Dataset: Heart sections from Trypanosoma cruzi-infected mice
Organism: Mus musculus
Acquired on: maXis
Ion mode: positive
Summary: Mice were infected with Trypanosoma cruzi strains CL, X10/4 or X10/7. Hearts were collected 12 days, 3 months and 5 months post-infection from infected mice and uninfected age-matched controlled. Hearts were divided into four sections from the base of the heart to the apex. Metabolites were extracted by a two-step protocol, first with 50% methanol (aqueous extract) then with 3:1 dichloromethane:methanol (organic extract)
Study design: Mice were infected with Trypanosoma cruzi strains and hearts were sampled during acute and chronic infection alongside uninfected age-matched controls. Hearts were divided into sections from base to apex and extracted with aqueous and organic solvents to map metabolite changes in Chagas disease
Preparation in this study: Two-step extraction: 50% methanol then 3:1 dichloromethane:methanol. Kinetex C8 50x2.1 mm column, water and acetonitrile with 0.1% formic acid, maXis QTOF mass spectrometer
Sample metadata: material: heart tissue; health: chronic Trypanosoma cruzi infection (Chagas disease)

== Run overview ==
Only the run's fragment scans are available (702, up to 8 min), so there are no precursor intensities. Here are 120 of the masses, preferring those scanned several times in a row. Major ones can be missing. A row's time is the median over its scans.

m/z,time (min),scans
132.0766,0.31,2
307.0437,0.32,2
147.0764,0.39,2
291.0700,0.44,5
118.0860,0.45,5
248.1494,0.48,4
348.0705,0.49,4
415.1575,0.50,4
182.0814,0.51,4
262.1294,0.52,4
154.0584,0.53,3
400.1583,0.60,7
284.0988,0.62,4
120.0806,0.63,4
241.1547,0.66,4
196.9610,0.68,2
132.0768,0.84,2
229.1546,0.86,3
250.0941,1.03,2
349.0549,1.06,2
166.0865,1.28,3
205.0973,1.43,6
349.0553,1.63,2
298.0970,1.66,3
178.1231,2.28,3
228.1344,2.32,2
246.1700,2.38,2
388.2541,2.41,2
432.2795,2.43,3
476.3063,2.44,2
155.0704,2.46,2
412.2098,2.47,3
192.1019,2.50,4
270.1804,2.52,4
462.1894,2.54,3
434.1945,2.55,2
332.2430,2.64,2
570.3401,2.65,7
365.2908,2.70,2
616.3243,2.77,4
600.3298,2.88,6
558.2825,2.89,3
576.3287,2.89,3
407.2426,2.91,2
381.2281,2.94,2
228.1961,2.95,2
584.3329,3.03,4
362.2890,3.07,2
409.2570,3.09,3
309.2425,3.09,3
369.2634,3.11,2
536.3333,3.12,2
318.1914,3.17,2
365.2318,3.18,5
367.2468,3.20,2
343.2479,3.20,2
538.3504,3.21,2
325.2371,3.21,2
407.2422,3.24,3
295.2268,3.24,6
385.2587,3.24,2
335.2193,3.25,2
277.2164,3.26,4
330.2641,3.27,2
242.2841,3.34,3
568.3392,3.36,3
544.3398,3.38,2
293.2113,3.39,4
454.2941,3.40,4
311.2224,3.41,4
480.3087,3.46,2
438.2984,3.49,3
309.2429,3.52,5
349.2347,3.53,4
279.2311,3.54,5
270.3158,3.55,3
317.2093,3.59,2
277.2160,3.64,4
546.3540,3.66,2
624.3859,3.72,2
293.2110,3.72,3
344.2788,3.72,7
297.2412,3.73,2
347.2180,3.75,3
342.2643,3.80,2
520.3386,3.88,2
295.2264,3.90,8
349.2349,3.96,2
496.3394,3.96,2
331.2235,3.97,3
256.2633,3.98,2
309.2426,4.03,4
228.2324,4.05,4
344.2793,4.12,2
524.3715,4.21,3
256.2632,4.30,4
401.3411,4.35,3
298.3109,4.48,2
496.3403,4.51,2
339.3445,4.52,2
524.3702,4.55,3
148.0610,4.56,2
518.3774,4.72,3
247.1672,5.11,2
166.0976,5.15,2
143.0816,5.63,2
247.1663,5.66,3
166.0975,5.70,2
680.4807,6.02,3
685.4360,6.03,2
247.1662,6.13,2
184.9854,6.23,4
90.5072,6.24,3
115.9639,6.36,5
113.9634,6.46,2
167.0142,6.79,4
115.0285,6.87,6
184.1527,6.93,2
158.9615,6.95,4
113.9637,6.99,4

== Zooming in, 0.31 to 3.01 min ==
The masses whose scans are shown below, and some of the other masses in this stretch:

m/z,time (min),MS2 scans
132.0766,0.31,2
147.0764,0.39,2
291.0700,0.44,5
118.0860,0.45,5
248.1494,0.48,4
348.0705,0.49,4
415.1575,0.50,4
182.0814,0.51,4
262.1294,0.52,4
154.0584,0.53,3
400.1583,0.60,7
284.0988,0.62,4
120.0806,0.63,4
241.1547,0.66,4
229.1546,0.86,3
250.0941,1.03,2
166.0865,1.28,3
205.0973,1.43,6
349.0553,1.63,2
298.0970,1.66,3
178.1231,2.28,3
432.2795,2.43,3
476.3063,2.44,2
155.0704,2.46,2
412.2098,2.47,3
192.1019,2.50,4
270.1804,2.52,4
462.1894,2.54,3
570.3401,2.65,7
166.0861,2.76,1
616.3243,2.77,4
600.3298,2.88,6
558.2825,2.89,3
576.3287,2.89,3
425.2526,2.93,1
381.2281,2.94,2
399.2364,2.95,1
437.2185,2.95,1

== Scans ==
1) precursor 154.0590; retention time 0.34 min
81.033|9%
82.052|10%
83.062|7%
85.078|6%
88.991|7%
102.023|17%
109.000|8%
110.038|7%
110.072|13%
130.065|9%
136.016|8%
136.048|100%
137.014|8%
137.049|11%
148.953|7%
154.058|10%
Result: Likely formula C6H7N3O2 ([M+H]+, ion C6H8N3O2+). This scan alone may not settle the call. Estimated probability 0.81.
Peak formulas, by exact mass: 81.033 C5H5O+ loss of CH3N3O; 110.072 C5H8N3+ loss of CO2; 136.048 C6H6N3O+ loss of H2O

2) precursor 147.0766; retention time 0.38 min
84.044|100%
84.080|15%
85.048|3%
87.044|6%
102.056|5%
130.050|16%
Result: [M+H]+ of C5H10N2O3, probably Glutamine, NC(=O)CCC(N)C(=O)O. Estimated probability 0.89. Class: Carboxylic acids and derivatives.
Candidates for C5H10N2O3 [M+H]+, with the chance of each: Glutamine, NC(=O)CCC(N)C(=O)O: 0.89; other: 0.11
Peak formulas, by exact mass: 84.044 C4H6NO+ loss of CH5NO2; 87.044 C4H7O2+ loss of CH4N2O; 102.056 C4H8NO2+ loss of CH3NO; 130.050 C5H8NO3+ loss of NH3

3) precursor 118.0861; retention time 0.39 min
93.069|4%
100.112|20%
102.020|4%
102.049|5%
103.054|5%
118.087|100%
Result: Best ion formula, uncertain: C5H12NO2+.

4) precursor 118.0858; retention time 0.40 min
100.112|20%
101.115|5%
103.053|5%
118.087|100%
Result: Best ion formula, uncertain: C5H12NO2+.

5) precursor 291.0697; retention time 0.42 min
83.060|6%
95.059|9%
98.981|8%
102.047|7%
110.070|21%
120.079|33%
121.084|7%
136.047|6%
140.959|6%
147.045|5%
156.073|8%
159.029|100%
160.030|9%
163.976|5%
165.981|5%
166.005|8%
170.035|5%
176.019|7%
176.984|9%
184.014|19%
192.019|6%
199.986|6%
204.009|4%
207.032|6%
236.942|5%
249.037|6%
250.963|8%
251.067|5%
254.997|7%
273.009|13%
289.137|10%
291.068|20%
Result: Tentatively Inosine, O=c1nc[nH]c2c1ncn2C1OC(CO)C(O)C1O (C10H12N4O5, [M+Na]+). Estimated probability 0.69. Class: Purine nucleosides. This scan alone may not settle the call.
Candidates for C10H12N4O5 [M+Na]+, with the chance of each: Inosine, O=c1nc[nH]c2c1ncn2C1OC(CO)C(O)C1O: 0.69; Allopurinol riboside, OCC1OC(n2ncc3c(O)ncnc32)C(O)C1O: 0.04; other: 0.27
Peak formulas, by exact mass: 83.060 C4H7N2+; 136.047 C4H7N3NaO+; 291.068 C10H12N4NaO5+ precursor

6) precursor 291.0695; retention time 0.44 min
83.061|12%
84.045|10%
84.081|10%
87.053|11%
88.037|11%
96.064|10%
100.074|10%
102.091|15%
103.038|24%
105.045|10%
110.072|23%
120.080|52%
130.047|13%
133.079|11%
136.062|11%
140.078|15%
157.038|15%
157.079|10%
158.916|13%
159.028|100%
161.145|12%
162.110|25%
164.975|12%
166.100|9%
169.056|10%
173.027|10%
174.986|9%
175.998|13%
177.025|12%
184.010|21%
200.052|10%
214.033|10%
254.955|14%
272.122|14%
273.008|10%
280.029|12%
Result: Tentatively Inosine, O=c1nc[nH]c2c1ncn2C1OC(CO)C(O)C1O (C10H12N4O5, [M+Na]+). Estimated probability 0.69. Class: Purine nucleosides. This scan alone may not settle the call.
Candidates for C10H12N4O5 [M+Na]+, with the chance of each: Inosine, O=c1nc[nH]c2c1ncn2C1OC(CO)C(O)C1O: 0.69; Allopurinol riboside, OCC1OC(n2ncc3c(O)ncnc32)C(O)C1O: 0.04; other: 0.27
Peak formulas, by exact mass: 83.061 C4H7N2+; 84.045 C4H6NO+; 84.081 C5H10N+; 103.038 C4H7O3+; 105.045 C6H5N2+; 120.080 C8H10N+; 174.986 C4N4NaO3+

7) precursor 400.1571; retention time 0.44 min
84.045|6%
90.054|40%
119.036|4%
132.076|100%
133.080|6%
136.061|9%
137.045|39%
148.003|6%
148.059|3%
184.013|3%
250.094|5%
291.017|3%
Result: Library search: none. No confident formula. By mass alone: 90.054 C3H8NO2+, 84.045 C4H6NO+.

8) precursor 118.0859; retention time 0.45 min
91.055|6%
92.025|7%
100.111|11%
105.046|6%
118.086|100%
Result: Best ion formula, uncertain: C5H12NO2+.

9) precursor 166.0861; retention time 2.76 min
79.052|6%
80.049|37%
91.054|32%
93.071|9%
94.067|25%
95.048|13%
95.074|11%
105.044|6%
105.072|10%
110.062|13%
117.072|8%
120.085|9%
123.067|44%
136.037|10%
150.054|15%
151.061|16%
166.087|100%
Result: Composition C9H12NO2+; not identified further. Estimated probability 0.99.
Peak formulas, by exact mass: 80.049 C5H6N+ loss of C4H6O2; 91.054 C7H7+ loss of C2H5NO2; 93.071 C7H9+ loss of C2H3NO2; 94.067 C6H8N+ loss of C3H4O2; 95.048 C6H7O+ loss of C3H5NO; 136.037 C7H6NO2+ loss of C2H6; 150.054 C8H8NO2+ loss of CH4; 166.087 C9H12NO2+ precursor

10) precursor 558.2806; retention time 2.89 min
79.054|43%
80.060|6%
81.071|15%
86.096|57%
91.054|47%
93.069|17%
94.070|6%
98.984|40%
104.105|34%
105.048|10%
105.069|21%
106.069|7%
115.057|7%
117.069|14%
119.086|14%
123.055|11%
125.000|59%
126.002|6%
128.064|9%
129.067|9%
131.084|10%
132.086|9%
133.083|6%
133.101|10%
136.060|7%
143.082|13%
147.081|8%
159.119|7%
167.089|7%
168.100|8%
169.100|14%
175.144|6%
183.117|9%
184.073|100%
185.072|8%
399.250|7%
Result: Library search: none. Candidate ion formulas, none certain: C27H45NO9P+ 0.36. By mass alone: 104.105 C5H14NO+, 86.096 C5H12N+, 81.071 C6H9+.

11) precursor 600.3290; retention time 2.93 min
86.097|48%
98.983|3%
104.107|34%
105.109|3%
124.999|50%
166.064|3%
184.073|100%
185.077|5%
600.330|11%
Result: Likely formula C30H50NO9P ([M+H]+, ion C30H51NO9P+). Estimated probability 0.72. Class: Glycerophospholipids.
Peak formulas, by exact mass: 86.097 C5H12N+; 104.107 C5H14NO+; 124.999 C2H6O4P+; 600.330 C30H51NO9P+ precursor

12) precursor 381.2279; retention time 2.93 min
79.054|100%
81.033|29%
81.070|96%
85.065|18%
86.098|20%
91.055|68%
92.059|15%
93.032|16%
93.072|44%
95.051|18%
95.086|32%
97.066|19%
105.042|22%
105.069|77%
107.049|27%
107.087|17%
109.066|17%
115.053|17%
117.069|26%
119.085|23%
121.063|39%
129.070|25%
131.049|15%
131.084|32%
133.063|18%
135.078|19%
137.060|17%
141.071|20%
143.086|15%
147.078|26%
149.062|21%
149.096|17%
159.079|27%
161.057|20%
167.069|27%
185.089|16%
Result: Composition C21H33O6+; not identified further. Estimated probability 0.97.
Peak formulas, by exact mass: 79.054 C6H7+; 81.033 C5H5O+; 81.070 C6H9+; 85.065 C5H9O+; 91.055 C7H7+; 93.032 C6H5O+; 95.086 C7H11+; 97.066 C6H9O+; 105.069 C8H9+; 107.049 C7H7O+; 107.087 C8H11+; 109.066 C7H9O+; 115.053 C9H7+; 117.069 C9H9+; 119.085 C9H11+; 121.063 C8H9O+; 129.070 C10H9+; 131.049 C9H7O+; 131.084 C10H11+; 133.063 C9H9O+; 137.060 C8H9O2+; 141.071 C11H9+; 143.086 C11H11+; 147.078 C10H11O+; 149.096 C10H13O+; 159.079 C11H11O+; 167.069 C9H11O3+

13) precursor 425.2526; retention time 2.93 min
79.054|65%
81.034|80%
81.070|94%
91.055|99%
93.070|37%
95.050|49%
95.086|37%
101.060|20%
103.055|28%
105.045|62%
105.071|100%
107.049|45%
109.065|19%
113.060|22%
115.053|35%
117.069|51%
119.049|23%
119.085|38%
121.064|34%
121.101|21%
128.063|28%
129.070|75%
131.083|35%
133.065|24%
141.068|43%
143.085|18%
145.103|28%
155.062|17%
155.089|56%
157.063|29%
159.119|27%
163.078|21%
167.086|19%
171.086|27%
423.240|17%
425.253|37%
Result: Best ion formula, uncertain: C23H37O7+. Estimated probability 0.63.
Peak formulas, by exact mass: 79.054 C6H7+; 81.034 C5H5O+; 81.070 C6H9+; 91.055 C7H7+; 93.070 C7H9+; 95.050 C6H7O+; 95.086 C7H11+; 101.060 C5H9O2+; 103.055 C8H7+; 105.071 C8H9+; 107.049 C7H7O+; 109.065 C7H9O+; 113.060 C6H9O2+; 115.053 C9H7+; 117.069 C9H9+; 119.049 C8H7O+; 119.085 C9H11+; 121.064 C8H9O+; 121.101 C9H13+; 129.070 C10H9+; 133.065 C9H9O+; 141.068 C11H9+; 143.085 C11H11+; 157.063 C11H9O+; 167.086 C13H11+; 425.253 C23H37O7+ precursor

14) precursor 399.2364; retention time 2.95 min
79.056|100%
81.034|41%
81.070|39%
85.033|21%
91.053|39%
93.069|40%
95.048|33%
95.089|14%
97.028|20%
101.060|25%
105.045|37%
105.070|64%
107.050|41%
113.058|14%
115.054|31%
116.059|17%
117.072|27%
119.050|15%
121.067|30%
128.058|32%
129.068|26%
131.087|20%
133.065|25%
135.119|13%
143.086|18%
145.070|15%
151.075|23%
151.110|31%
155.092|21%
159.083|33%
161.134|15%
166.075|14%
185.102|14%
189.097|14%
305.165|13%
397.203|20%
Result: Best ion formula, uncertain: C21H35O7+. Estimated probability 0.59.
Peak formulas, by exact mass: 79.056 C6H7+; 81.034 C5H5O+; 81.070 C6H9+; 91.053 C7H7+; 93.069 C7H9+; 95.048 C6H7O+; 97.028 C5H5O2+; 101.060 C5H9O2+; 105.070 C8H9+; 107.050 C7H7O+; 113.058 C6H9O2+; 115.054 C9H7+; 119.050 C8H7O+; 129.068 C10H9+; 131.087 C10H11+; 133.065 C9H9O+; 143.086 C11H11+; 151.075 C9H11O2+; 151.110 C10H15O+

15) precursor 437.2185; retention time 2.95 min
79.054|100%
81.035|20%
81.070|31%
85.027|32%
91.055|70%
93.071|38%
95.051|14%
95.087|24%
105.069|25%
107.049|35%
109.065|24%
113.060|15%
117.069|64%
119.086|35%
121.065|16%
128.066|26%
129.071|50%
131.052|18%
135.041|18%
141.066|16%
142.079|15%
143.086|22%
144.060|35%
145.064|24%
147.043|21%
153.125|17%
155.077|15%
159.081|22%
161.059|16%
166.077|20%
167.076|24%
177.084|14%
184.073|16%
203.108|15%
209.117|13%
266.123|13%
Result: Best ion formula, uncertain: C23H33O8+. Estimated probability 0.59.
Peak formulas, by exact mass: 79.054 C6H7+; 81.035 C5H5O+; 81.070 C6H9+; 85.027 C4H5O2+; 91.055 C7H7+; 93.071 C7H9+; 95.051 C6H7O+; 95.087 C7H11+; 105.069 C8H9+; 107.049 C7H7O+; 109.065 C7H9O+; 113.060 C6H9O2+; 117.069 C9H9+; 119.086 C9H11+; 121.065 C8H9O+; 129.071 C10H9+; 143.086 C11H11+; 145.064 C10H9O+; 147.043 C9H7O2+; 159.081 C11H11O+; 161.059 C10H9O2+; 203.108 C13H15O2+; 209.117 C12H17O3+

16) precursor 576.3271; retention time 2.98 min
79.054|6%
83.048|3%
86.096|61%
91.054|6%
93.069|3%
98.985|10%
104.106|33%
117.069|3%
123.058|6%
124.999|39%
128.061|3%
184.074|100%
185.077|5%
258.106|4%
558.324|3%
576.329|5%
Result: Tentatively the lipid PC 20:3;O (C28H50NO9P, [M+H]+). Estimated probability 0.52.
Peak formulas, by exact mass: 79.054 C6H7+; 86.096 C5H12N+; 91.054 C7H7+; 98.985 H4O4P+; 104.106 C5H14NO+; 124.999 C2H6O4P+; 576.329 C28H51NO9P+ precursor

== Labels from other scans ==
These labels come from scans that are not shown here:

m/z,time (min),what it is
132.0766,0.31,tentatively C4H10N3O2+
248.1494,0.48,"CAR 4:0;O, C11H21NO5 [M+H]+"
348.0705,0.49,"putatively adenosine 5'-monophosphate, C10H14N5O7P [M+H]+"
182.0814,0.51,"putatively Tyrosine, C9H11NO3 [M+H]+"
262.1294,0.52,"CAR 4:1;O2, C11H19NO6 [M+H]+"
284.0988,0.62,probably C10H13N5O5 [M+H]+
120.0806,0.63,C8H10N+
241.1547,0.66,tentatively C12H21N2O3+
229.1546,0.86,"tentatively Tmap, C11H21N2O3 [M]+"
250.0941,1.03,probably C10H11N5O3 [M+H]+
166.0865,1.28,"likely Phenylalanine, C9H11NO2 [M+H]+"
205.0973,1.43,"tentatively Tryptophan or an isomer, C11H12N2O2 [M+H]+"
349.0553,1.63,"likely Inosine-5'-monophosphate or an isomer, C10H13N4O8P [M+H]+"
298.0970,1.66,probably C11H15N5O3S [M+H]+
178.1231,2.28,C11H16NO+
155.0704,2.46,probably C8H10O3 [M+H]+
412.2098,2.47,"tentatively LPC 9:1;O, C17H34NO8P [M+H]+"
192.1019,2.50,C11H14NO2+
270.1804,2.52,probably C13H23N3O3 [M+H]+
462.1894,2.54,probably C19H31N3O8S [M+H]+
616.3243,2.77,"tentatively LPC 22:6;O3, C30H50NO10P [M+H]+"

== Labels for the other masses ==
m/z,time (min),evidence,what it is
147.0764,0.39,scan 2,"likely Glutamine, C5H10N2O3 [M+H]+"
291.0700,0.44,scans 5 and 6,"tentatively Inosine, C10H12N4O5 [M+Na]+"
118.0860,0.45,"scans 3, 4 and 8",tentatively C5H12NO2+
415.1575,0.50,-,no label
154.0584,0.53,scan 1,probably C6H7N3O2 [M+H]+
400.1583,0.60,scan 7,no label
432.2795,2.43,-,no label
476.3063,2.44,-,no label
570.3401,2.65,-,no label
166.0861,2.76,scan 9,C9H12NO2+
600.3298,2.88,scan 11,probably C30H50NO9P [M+H]+
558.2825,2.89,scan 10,no label
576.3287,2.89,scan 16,"tentatively PC 20:3;O, C28H50NO9P [M+H]+"
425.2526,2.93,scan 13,tentatively C23H37O7+
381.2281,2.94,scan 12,C21H33O6+
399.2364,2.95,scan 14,tentatively C21H35O7+
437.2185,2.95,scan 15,tentatively C23H33O8+